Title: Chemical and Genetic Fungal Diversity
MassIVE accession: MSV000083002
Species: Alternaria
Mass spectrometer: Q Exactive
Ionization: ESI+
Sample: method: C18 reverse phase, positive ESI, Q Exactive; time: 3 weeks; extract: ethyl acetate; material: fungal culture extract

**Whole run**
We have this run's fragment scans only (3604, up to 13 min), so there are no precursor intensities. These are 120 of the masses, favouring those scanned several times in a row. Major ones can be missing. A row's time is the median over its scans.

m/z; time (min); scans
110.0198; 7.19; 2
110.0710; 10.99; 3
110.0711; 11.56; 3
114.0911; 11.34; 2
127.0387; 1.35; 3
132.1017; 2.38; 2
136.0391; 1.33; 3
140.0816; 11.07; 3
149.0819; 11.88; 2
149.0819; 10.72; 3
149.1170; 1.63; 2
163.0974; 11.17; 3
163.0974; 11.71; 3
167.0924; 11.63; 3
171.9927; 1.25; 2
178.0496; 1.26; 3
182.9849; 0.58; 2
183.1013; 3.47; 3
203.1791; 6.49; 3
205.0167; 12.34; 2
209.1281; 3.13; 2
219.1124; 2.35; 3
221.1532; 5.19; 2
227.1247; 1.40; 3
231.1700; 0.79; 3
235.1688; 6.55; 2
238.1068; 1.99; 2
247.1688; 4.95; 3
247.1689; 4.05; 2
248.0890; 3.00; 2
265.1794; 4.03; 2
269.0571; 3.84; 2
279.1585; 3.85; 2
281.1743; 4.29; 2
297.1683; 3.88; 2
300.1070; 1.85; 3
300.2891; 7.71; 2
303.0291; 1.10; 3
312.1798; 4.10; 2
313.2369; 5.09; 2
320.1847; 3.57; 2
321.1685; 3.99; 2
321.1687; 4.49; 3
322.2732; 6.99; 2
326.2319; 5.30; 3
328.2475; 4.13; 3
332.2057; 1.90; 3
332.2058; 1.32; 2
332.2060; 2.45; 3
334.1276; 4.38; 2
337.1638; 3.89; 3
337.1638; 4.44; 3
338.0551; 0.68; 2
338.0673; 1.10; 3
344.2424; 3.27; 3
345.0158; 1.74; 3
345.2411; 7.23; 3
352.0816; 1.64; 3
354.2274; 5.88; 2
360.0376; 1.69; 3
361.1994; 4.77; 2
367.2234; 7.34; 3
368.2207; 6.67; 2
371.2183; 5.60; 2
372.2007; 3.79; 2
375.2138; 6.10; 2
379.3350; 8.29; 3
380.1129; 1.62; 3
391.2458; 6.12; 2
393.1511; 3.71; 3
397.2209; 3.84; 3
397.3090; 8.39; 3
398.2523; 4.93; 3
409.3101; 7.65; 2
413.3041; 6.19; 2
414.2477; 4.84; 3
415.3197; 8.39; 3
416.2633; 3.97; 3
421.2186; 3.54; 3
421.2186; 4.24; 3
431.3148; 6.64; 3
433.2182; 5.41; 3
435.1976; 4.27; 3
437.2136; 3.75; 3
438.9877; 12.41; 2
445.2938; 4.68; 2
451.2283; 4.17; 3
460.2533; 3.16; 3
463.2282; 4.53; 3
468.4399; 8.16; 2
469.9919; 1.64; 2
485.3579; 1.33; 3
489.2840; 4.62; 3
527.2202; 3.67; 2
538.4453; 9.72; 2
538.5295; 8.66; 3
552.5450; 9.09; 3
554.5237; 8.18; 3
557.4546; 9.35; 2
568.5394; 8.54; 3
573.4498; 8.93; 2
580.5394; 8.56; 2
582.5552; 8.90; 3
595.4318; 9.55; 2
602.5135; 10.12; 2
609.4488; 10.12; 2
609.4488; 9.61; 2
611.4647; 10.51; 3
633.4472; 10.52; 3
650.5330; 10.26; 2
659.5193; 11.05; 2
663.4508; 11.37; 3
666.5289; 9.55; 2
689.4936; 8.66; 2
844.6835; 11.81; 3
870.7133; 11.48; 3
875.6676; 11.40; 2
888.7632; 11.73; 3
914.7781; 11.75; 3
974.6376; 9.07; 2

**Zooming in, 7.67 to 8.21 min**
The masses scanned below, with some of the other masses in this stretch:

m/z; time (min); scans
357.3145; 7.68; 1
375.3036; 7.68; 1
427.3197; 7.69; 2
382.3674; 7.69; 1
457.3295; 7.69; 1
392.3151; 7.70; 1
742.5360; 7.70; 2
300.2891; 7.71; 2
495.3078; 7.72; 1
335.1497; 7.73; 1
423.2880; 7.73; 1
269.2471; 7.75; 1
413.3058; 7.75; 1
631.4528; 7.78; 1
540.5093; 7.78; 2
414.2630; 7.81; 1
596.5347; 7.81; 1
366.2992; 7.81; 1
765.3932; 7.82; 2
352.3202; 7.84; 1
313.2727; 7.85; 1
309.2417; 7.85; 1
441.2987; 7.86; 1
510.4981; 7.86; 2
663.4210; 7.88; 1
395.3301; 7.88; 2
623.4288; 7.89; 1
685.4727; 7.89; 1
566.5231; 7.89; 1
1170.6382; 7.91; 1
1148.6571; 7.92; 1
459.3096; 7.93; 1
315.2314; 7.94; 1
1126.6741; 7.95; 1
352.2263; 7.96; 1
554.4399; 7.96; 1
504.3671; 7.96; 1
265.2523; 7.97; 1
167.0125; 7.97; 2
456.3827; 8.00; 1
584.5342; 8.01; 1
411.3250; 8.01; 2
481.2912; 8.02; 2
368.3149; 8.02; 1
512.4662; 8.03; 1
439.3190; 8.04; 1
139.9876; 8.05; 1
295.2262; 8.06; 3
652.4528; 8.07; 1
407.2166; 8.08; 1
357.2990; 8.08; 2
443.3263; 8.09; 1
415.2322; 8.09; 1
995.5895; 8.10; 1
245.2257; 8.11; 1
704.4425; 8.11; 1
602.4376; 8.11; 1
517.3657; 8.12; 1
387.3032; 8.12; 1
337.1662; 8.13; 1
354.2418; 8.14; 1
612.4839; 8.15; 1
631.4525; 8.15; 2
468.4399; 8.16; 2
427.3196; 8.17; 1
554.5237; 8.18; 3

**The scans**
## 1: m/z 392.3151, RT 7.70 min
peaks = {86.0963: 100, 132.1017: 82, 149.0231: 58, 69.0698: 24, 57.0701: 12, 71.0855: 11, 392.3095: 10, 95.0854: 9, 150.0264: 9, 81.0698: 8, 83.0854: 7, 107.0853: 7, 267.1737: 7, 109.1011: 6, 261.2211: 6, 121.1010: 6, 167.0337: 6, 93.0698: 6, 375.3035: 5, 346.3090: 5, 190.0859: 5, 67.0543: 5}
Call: Likely formula C24H41NO3 ([M+H]+, ion C24H42NO3+). Likely class: Carboxylic acids and derivatives.
Fragment ions:
- 346.3090 = C23H40NO+
- 261.2211 = C18H29O+
- 190.0859 = C11H12NO2+
- 149.0231 = C8H5O3+
- 132.1017 = C6H14NO2+
- 109.1011 = C8H13+
- 107.0853 = C8H11+
- 95.0854 = C7H11+
- 93.0698 = C7H9+
- 86.0963 = C5H12N+
- 83.0854 = C6H11+
- 81.0698 = C6H9+
- 71.0855 = C5H11+
- 69.0698 = C5H9+
- 67.0543 = C5H7+
- 57.0701 = C4H9+

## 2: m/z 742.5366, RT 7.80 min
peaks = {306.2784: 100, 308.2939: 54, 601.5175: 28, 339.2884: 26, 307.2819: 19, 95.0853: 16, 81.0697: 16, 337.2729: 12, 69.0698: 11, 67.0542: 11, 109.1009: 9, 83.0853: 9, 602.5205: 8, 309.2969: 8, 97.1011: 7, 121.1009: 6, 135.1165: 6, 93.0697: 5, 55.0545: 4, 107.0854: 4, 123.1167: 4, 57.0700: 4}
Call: [M+H]+ of C41H76NO8P; a weak lead is LNAPE 18:1/N-18:2, CCCCCC=CCC=CCCCCCCCC(=O)NCCOP(=O)(O)OCC(O)COC(=O)CCCCCCCC=CCCCCCCCC or something close to it. Likely class: Glycerophospholipids.
Fragment ions:
- 601.5175 = C39H69O4+
- 339.2884 = C21H39O3+
- 337.2729 = C21H37O3+
- 308.2939 = C20H38NO+
- 306.2784 = C20H36NO+
- 135.1165 = C10H15+
- 109.1009 = C8H13+
- 107.0854 = C8H11+
- 97.1011 = C7H13+
- 95.0853 = C7H11+
- 93.0697 = C7H9+
- 83.0853 = C6H11+
- 81.0697 = C6H9+
- 69.0698 = C5H9+
- 67.0542 = C5H7+
- 55.0545 = C4H7+

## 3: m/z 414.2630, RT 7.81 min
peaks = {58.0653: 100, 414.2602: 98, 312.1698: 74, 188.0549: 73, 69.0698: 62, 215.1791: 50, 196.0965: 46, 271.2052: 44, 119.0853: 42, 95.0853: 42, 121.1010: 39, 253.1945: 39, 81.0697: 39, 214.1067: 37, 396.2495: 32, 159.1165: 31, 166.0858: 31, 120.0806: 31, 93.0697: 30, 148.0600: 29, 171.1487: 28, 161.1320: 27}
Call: Fragments with one fitting formula: 171.1487 C9H19N2O+, 161.1320 C12H17+, 159.1165 C12H15+, 148.0600 C5H10NO4+, 120.0806 C8H10N+, 119.0853 C9H11+, 95.0853 C7H11+, 93.0697 C7H9+, 81.0697 C6H9+, 69.0698 C5H9+, 58.0653 C3H8N+. Commonly read as 120.0806 (phenylalanine immonium), though other structures fit. Formula: undetermined. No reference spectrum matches.

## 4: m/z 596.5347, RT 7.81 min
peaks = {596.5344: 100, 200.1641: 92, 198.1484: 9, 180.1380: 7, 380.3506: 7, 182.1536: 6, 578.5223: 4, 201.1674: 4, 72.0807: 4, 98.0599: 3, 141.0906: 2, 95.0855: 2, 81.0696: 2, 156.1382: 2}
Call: Tentative formulas, best first: C35H70N3O4+ 0.33. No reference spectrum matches.

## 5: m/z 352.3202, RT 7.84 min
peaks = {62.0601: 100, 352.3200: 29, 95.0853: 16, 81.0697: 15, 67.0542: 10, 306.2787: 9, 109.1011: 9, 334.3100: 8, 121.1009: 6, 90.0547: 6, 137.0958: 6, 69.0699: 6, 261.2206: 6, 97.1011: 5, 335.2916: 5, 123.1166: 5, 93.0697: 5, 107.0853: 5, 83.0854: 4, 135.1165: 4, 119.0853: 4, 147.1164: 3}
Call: Level 3: NAE 20:2 | C22H41NO2 | [M+H]+.
Fragment ions:
- 352.3200 = C22H42NO2+ precursor
- 334.3100 = C22H40NO+
- 306.2787 = C20H36NO+
- 137.0958 = C9H13O+
- 123.1166 = C9H15+
- 109.1011 = C8H13+
- 107.0853 = C8H11+
- 97.1011 = C7H13+
- 95.0853 = C7H11+
- 93.0697 = C7H9+
- 90.0547 = C3H8NO2+
- 83.0854 = C6H11+
- 81.0697 = C6H9+
- 69.0699 = C5H9+
- 67.0542 = C5H7+
- 62.0601 = C2H8NO+

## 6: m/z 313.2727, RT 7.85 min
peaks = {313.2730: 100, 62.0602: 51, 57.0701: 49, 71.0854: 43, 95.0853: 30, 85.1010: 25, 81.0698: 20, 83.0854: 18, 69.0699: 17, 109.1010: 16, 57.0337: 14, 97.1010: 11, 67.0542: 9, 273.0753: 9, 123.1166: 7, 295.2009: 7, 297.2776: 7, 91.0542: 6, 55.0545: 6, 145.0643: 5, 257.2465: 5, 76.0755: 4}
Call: Composition C19H37O3+; not identified further. Likely class: Glycerolipids.
Fragment ions:
- 313.2730 = C19H37O3+ precursor
- 257.2465 = C16H33O2+
- 123.1166 = C9H15+
- 109.1010 = C8H13+
- 97.1010 = C7H13+
- 95.0853 = C7H11+
- 91.0542 = C7H7+
- 85.1010 = C6H13+
- 83.0854 = C6H11+
- 81.0698 = C6H9+
- 71.0854 = C5H11+
- 69.0699 = C5H9+
- 67.0542 = C5H7+
- 57.0701 = C4H9+
- 57.0337 = C3H5O+
- 55.0545 = C4H7+

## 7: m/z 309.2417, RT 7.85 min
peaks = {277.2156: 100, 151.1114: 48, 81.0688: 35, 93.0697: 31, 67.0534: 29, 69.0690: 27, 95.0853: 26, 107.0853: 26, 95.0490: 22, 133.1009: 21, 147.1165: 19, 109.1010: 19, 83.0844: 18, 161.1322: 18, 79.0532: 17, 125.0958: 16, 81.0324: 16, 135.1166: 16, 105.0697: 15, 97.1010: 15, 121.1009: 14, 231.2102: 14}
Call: Probably FA 18:3;O methyl ester, C19H32O3, as [M+H]+.
Fragment ions:
- 277.2156 = C18H29O2+
- 231.2102 = C17H27+
- 161.1322 = C12H17+
- 151.1114 = C10H15O+
- 135.1166 = C10H15+
- 125.0958 = C8H13O+
- 109.1010 = C8H13+
- 107.0853 = C8H11+
- 105.0697 = C8H9+
- 97.1010 = C7H13+
- 95.0853 = C7H11+
- 95.0490 = C6H7O+
- 93.0697 = C7H9+
- 83.0844 = C6H11+
- 81.0688 = C6H9+
- 81.0324 = C5H5O+
- 79.0532 = C6H7+
- 69.0690 = C5H9+
- 67.0534 = C5H7+

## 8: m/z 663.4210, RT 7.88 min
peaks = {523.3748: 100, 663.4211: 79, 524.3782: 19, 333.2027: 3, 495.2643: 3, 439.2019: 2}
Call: Ion formula probably C39H60NaO7+. Another ion of the same compound would help confirm this.
Fragment ions:
- 663.4211 = C39H60NaO7+ precursor
- 523.3748 = C32H52NaO4+

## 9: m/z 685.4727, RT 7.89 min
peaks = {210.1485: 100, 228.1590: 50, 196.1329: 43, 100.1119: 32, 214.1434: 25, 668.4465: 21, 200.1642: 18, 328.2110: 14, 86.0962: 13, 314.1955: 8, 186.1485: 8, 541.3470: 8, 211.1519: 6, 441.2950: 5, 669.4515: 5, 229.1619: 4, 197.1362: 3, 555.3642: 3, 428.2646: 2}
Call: Likely formula C35H61N3O9 ([M+NH4]+, ion C35H65N4O9+).
Possible structures for C35H61N3O9 [M+NH4]+ (probability):
- Enniatin A1, CCC(C)C1C(=O)OC(C(C)C)C(=O)N(C)C(C(C)CC)C(=O)OC(C(C)C)C(=O)N(C)C(C(C)C)C(=O)OC(C(C)C)C(=O)N1C 0.10
- CCC(C)C1C(=O)OC(C(C)C)C(=O)N(C)C(CC(C)C)C(=O)OC(C(C)C)C(=O)N(C)C(C(C)C)C(=O)OC(C(C)C)C(=O)N1C 0.03
- other 0.87
Fragment ions:
- 668.4465 = C35H62N3O9+
- 541.3470 = C28H49N2O8+
- 441.2950 = C23H41N2O6+
- 328.2110 = C17H30NO5+
- 314.1955 = C16H28NO5+
- 228.1590 = C12H22NO3+
- 214.1434 = C11H20NO3+
- 210.1485 = C12H20NO2+
- 200.1642 = C11H22NO2+
- 196.1329 = C11H18NO2+
- 186.1485 = C10H20NO2+
- 100.1119 = C6H14N+
- 86.0962 = C5H12N+

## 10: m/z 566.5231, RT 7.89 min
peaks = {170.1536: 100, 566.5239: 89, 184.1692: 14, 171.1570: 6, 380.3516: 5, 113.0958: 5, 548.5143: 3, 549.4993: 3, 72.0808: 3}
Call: Likely formula C34H67N3O3 ([M+H]+, ion C34H68N3O3+). Likely class: Fatty Acyls.
Fragment ions:
- 566.5239 = C34H68N3O3+ precursor
- 380.3516 = C24H46NO2+
- 184.1692 = C11H22NO+
- 170.1536 = C10H20NO+
- 113.0958 = C7H13O+

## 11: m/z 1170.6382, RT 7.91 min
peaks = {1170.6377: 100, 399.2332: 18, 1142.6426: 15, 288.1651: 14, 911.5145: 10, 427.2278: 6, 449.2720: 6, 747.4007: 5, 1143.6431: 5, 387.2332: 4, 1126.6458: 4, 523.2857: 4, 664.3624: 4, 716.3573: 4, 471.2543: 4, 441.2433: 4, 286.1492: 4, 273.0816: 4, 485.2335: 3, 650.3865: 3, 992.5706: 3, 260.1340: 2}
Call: Precursor loses CO to 1142.6426. Formula: undetermined. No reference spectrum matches.

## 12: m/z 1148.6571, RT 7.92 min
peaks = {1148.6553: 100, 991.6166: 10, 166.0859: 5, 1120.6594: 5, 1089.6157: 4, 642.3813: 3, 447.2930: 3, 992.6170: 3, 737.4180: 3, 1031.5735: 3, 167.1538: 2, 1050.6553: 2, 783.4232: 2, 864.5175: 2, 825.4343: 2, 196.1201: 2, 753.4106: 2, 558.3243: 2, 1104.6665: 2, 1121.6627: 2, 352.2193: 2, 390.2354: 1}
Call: Ion formula probably C57H91N9NaO14+. Likely class: Peptidomimetics.
Fragment ions:
- 1148.6553 = C57H91N9NaO14+ precursor
- 1120.6594 = C56H91N9NaO13+
- 1104.6665 = C56H91N9NaO12+
- 1089.6157 = C55H86N8NaO13+
- 1031.5735 = C52H80N8NaO12+
- 196.1201 = C10H16N2O2+•
- 167.1538 = C10H19N2+
- 166.0859 = C9H12NO2+

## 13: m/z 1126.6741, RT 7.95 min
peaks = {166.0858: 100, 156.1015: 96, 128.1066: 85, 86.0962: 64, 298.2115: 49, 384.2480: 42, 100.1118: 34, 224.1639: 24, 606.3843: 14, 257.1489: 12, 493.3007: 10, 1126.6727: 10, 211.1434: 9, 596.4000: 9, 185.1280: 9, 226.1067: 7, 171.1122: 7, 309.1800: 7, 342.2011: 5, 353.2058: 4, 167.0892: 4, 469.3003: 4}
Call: [M+H]+ of C57H91N9O14; a weak lead is SDZ 90-215, CCC(C)C1C(=O)N(C)C(C(C)CC)C(=O)NCC(=O)N(C)C(C(C)C)C(=O)NC(Cc2ccc(OC)cc2)C(=O)OC(C)C(=O)N2CCCCC2C(=O)N(C)C(C(C)C)C(=O)NC(C(C)C)C(=O)N(C)C(CC(=O)O)C(=O)N1C or something close to it.
Possible structures for C57H91N9O14 [M+H]+ (probability):
- SDZ 90-215, CCC(C)C1C(=O)N(C)C(C(C)CC)C(=O)NCC(=O)N(C)C(C(C)C)C(=O)NC(Cc2ccc(OC)cc2)C(=O)OC(C)C(=O)N2CCCCC2C(=O)N(C)C(C(C)C)C(=O)NC(C(C)C)C(=O)N(C)C(CC(=O)O)C(=O)N1C 0.39
- other 0.61
Fragment ions:
- 1126.6727 = C57H92N9O14+ precursor
- 384.2480 = C19H34N3O5+
- 353.2058 = C18H29N2O5+
- 342.2011 = C16H28N3O5+
- 309.1800 = C16H25N2O4+
- 298.2115 = C15H28N3O3+
- 257.1489 = C12H21N2O4+
- 226.1067 = C11H16NO4+
- 224.1639 = C13H22NO2+
- 211.1434 = C11H19N2O2+
- 185.1280 = C9H17N2O2+
- 171.1122 = C8H15N2O2+
- 166.0858 = C9H12NO2+
- 156.1015 = C8H14NO2+
- 128.1066 = C7H14NO+
- 100.1118 = C6H14N+
- 86.0962 = C5H12N+

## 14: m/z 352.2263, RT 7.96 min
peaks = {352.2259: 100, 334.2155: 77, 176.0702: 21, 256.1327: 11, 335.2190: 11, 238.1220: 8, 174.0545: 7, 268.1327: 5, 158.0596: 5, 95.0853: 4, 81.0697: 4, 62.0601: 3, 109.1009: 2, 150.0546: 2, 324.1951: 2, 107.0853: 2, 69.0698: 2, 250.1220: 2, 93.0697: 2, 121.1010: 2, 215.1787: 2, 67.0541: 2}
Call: Likely formula C23H29NO2 ([M+H]+, ion C23H30NO2+).
Fragment ions:
- 352.2259 = C23H30NO2+ precursor
- 334.2155 = C23H28NO+
- 268.1327 = C17H18NO2+
- 256.1327 = C16H18NO2+
- 238.1220 = C16H16NO+
- 176.0702 = C10H10NO2+
- 174.0545 = C10H8NO2+
- 158.0596 = C10H8NO+
- 95.0853 = C7H11+
- 81.0697 = C6H9+

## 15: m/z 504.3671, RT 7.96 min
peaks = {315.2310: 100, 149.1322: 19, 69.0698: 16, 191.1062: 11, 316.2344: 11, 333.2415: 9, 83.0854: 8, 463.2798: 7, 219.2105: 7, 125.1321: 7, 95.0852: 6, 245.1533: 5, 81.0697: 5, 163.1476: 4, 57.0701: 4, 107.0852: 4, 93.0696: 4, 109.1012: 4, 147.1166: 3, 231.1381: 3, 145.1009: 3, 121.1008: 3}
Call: Likely formula C30H46O5 ([M+NH4]+, ion C30H50NO5+).
Fragment ions:
- 333.2415 = C21H33O3+
- 315.2310 = C21H31O2+
- 245.1533 = C16H21O2+
- 219.2105 = C16H27+
- 191.1062 = C12H15O2+
- 163.1476 = C12H19+
- 149.1322 = C11H17+
- 125.1321 = C9H17+
- 107.0852 = C8H11+
- 95.0852 = C7H11+
- 93.0696 = C7H9+
- 83.0854 = C6H11+
- 81.0697 = C6H9+
- 69.0698 = C5H9+
- 57.0701 = C4H9+

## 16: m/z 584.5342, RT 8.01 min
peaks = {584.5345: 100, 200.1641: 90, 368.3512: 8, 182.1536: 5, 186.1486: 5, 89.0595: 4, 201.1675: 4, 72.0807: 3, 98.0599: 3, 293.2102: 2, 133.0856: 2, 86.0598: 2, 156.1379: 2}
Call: Tentative formulas, best first: C34H70N3O4+ 0.17. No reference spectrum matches.

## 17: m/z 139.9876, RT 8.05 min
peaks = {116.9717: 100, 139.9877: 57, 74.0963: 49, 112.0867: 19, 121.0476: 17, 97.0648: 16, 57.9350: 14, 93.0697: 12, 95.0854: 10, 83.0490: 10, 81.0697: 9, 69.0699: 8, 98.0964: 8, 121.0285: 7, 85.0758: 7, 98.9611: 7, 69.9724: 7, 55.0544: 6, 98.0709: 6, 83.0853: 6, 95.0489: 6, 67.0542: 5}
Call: Formula: undetermined. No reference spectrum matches.

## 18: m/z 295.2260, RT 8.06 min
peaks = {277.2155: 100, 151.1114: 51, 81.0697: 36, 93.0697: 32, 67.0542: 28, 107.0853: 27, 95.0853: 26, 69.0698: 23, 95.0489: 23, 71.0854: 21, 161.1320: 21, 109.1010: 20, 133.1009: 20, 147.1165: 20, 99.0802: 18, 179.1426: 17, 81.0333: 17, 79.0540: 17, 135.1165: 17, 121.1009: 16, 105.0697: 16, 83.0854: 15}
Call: Tentatively the lipid FA 18:3;O (C18H30O3, [M+H]+).
Fragment ions:
- 277.2155 = C18H29O2+
- 179.1426 = C12H19O+
- 161.1320 = C12H17+
- 151.1114 = C10H15O+
- 135.1165 = C10H15+
- 109.1010 = C8H13+
- 107.0853 = C8H11+
- 105.0697 = C8H9+
- 99.0802 = C6H11O+
- 95.0853 = C7H11+
- 95.0489 = C6H7O+
- 93.0697 = C7H9+
- 83.0854 = C6H11+
- 81.0697 = C6H9+
- 81.0333 = C5H5O+
- 79.0540 = C6H7+
- 71.0854 = C5H11+
- 69.0698 = C5H9+
- 67.0542 = C5H7+

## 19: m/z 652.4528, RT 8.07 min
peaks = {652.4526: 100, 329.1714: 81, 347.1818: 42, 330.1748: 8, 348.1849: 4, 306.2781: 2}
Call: Tentative formulas, best first: C33H67NO9P+ 0.80. Top candidate: [M+H]+ of C33H66NO9P. Assuming C33H67NO9P+: assigned ions: 347.1818 C13H32O8P+, 329.1714 C13H30O7P+. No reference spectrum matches.

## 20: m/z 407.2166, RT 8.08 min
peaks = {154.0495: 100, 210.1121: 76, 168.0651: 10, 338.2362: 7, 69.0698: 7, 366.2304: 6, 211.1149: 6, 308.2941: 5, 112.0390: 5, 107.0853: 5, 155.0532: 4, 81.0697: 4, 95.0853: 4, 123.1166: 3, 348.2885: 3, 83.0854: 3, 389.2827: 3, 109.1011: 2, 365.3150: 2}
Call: Fragments with one fitting formula: 168.0651 C8H10NO3+, 154.0495 C7H8NO3+, 112.0390 C5H6NO2+, 69.0698 C5H9+. Tentative formulas, best first: C21H31N2O6+ 0.31. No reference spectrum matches.

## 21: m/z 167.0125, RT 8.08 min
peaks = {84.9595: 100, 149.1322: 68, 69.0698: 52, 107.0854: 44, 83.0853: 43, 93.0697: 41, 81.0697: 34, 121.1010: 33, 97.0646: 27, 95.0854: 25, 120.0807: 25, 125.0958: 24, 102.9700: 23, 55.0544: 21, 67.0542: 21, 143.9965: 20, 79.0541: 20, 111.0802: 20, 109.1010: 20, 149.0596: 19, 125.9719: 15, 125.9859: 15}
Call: Fragments with one fitting formula: 55.0544 C4H7+. Formula: undetermined. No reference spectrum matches.

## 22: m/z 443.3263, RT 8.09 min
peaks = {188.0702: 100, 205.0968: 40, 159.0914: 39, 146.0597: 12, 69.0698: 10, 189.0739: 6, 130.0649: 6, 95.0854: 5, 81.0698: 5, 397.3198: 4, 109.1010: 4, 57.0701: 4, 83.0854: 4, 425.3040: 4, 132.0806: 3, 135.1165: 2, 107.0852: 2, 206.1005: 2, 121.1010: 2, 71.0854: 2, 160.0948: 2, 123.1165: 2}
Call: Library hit: C16:0 N-Acyl Tryptophan; C27H42N2O3; [M+H]+; C(Cc1c[nH]c2ccccc12)(NC(=O)CCCCCCCCCCCCCCC)C(=O)O. The spectrum does not place double bonds or branches. (Organic acids and derivatives / Carboxylic acids and derivatives).
Fragment ions:
- 397.3198 = C26H41N2O+
- 205.0968 = C11H13N2O2+
- 188.0702 = C11H10NO2+
- 159.0914 = C10H11N2+
- 146.0597 = C9H8NO+
- 132.0806 = C9H10N+
- 130.0649 = C9H8N+
- 109.1010 = C8H13+
- 95.0854 = C7H11+
- 83.0854 = C6H11+
- 81.0698 = C6H9+

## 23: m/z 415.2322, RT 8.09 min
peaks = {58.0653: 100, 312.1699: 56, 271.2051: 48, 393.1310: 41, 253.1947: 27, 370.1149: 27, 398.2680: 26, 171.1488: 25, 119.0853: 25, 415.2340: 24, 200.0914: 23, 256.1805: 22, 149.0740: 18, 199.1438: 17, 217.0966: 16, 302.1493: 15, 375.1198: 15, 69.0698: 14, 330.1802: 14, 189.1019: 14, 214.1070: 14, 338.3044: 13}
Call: [M+H]+ of C22H30N4O4; a weak lead is Tentoxin, CC(C)CC1NC(=O)C(C)N(C)C(=O)CNC(=O)C(=Cc2ccccc2)N(C)C1=O or something close to it.
Fragment ions:
- 415.2340 = C22H31N4O4+ precursor
- 330.1802 = C18H24N3O3+
- 312.1699 = C18H22N3O2+
- 302.1493 = C16H20N3O3+
- 271.2051 = C19H27O+
- 256.1805 = C16H22N3+
- 253.1947 = C19H25+
- 217.0966 = C12H13N2O2+
- 214.1070 = C10H16NO4+
- 200.0914 = C9H14NO4+
- 199.1438 = C10H19N2O2+
- 189.1019 = C11H13N2O+
- 171.1488 = C9H19N2O+
- 119.0853 = C9H11+
- 69.0698 = C5H9+
- 58.0653 = C3H8N+

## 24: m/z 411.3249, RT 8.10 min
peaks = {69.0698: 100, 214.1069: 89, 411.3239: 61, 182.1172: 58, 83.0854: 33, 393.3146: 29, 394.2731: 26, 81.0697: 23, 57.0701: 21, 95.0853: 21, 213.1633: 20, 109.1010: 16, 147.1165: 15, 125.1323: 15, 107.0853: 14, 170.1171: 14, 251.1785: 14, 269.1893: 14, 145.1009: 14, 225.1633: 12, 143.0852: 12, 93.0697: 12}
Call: Composition C28H43O2+; not identified further. This scan alone may not settle the call.
Fragment ions:
- 411.3239 = C28H43O2+ precursor
- 393.3146 = C28H41O+
- 269.1893 = C19H25O+
- 251.1785 = C19H23+
- 225.1633 = C17H21+
- 213.1633 = C16H21+
- 145.1009 = C11H13+
- 143.0852 = C11H11+
- 125.1323 = C9H17+
- 109.1010 = C8H13+
- 107.0853 = C8H11+
- 95.0853 = C7H11+
- 93.0697 = C7H9+
- 83.0854 = C6H11+
- 81.0697 = C6H9+
- 69.0698 = C5H9+
- 57.0701 = C4H9+

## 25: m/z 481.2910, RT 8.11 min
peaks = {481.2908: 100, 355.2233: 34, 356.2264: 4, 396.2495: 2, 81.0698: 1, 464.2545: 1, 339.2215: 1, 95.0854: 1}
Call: Likely formula C28H42O5 ([M+Na]+, ion C28H42NaO5+). Likely class: Prenol lipids.
Fragment ions:
- 481.2908 = C28H42NaO5+ precursor
- 355.2233 = C21H32NaO3+

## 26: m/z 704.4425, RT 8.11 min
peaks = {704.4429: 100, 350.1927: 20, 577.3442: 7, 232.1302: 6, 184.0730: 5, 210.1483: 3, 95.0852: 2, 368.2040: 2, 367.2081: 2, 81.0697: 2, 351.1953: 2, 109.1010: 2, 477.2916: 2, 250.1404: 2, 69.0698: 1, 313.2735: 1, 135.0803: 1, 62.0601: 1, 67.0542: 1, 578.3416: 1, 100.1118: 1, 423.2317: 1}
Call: [M+Na]+ of C36H63N3O9; a weak lead is Enniatin A, CCC(C)C1C(=O)OC(C(C)C)C(=O)N(C)C(C(C)CC)C(=O)OC(C(C)C)C(=O)N(C)C(C(C)CC)C(=O)OC(C(C)C)C(=O)N1C or something close to it. Likely class: Peptidomimetics.
Fragment ions:
- 704.4429 = C36H63N3NaO9+ precursor
- 577.3442 = C29H50N2NaO8+
- 477.2916 = C24H42N2NaO6+
- 368.2040 = C17H31NNaO6+
- 367.2081 = C18H32NaO6+
- 350.1927 = C17H29NNaO5+
- 313.2735 = C19H37O3+
- 250.1404 = C12H21NNaO3+
- 232.1302 = C12H19NNaO2+
- 210.1483 = C12H20NO2+
- 135.0803 = C9H11O+
- 109.1010 = C8H13+
- 100.1118 = C6H14N+
- 95.0852 = C7H11+
- 81.0697 = C6H9+
- 69.0698 = C5H9+
- 67.0542 = C5H7+
- 62.0601 = C2H8NO+

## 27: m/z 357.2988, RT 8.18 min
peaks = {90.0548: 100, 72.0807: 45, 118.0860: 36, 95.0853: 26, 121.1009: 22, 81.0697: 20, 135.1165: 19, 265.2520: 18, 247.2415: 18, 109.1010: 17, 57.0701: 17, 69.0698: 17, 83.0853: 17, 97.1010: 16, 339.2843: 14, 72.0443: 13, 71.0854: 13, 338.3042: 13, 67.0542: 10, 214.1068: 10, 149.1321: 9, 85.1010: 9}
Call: Composition C21H41O4+; not identified further. Likely class: Glycerolipids.
Fragment ions:
- 265.2520 = C18H33O+
- 247.2415 = C18H31+
- 149.1321 = C11H17+
- 135.1165 = C10H15+
- 109.1010 = C8H13+
- 97.1010 = C7H13+
- 95.0853 = C7H11+
- 85.1010 = C6H13+
- 83.0853 = C6H11+
- 81.0697 = C6H9+
- 71.0854 = C5H11+
- 69.0698 = C5H9+
- 67.0542 = C5H7+
- 57.0701 = C4H9+

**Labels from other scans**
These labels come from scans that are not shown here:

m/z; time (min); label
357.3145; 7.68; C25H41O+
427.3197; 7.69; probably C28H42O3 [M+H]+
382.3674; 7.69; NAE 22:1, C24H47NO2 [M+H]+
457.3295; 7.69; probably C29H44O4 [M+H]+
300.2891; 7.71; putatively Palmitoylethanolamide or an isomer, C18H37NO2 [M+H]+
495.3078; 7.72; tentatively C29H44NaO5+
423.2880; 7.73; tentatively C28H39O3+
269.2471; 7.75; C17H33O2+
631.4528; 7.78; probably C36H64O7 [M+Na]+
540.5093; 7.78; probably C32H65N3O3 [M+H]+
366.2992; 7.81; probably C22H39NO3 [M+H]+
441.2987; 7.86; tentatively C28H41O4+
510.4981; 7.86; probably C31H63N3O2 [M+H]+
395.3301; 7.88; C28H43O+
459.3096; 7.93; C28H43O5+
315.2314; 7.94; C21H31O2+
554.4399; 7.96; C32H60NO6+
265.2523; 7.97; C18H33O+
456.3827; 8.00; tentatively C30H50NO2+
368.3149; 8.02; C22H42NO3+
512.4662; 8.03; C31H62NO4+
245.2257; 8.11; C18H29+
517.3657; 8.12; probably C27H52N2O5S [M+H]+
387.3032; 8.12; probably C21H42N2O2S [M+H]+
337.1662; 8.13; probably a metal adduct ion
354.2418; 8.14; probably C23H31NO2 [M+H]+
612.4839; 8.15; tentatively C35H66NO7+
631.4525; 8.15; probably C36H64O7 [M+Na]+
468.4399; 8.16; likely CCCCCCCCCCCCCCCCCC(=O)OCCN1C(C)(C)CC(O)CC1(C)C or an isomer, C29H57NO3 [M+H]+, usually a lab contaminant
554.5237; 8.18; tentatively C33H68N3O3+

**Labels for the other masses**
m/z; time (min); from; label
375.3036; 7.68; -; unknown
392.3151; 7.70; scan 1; probably C24H41NO3 [M+H]+
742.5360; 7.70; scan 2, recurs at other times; tentatively LNAPE 18:1/N-18:2 or an isomer, C41H76NO8P [M+H]+ (perhaps background, or a peak's tail)
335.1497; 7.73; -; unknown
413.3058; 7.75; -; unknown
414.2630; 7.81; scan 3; unknown
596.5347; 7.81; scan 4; unknown
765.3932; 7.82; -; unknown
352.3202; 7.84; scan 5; NAE 20:2, C22H41NO2 [M+H]+
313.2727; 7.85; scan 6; C19H37O3+
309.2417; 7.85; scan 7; likely FA 18:3;O methyl ester, C19H32O3 [M+H]+
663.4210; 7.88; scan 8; tentatively C39H60NaO7+
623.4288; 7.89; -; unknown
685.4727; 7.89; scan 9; probably C35H61N3O9 [M+NH4]+
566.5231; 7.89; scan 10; probably C34H67N3O3 [M+H]+
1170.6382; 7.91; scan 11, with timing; probably [M+2Na-H]+ of the molecule that gives 1126.6741 (tentatively SDZ 90-215 or an isomer)
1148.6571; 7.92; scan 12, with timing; probably [M+Na]+ of the molecule that gives 1126.6741 (tentatively SDZ 90-215 or an isomer)
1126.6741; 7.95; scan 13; tentatively SDZ 90-215 or an isomer, C57H91N9O14 [M+H]+
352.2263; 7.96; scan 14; probably C23H29NO2 [M+H]+
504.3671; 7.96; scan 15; probably C30H46O5 [M+NH4]+
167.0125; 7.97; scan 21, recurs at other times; unknown (perhaps background, or a peak's tail)
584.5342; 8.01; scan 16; unknown
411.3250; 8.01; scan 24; probably C28H43O2+
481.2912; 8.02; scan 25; probably C28H42O5 [M+Na]+
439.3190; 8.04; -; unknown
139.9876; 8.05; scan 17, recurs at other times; unknown (perhaps background, or a peak's tail)
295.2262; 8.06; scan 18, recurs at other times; tentatively FA 18:3;O, C18H30O3 [M+H]+ (perhaps background, or a peak's tail)
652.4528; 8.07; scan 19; unknown
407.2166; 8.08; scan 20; unknown
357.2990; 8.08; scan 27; C21H41O4+
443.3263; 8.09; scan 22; putatively C16:0 N-Acyl Tryptophan or an isomer, C27H42N2O3 [M+H]+
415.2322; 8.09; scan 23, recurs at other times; tentatively Tentoxin or an isomer, C22H30N4O4 [M+H]+ (perhaps background, or a peak's tail)
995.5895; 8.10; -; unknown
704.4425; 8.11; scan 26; tentatively Enniatin A or an isomer, C36H63N3O9 [M+Na]+
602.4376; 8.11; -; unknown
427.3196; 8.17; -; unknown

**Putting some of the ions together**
- At 7.95 min, 3 masses probably come from one molecule, tentatively SDZ 90-215 or an isomer (C57H91N9O14): 1126.6741 [M+H]+, 1148.6571 [M+Na]+ and 1170.6382 [M+2Na-H]+.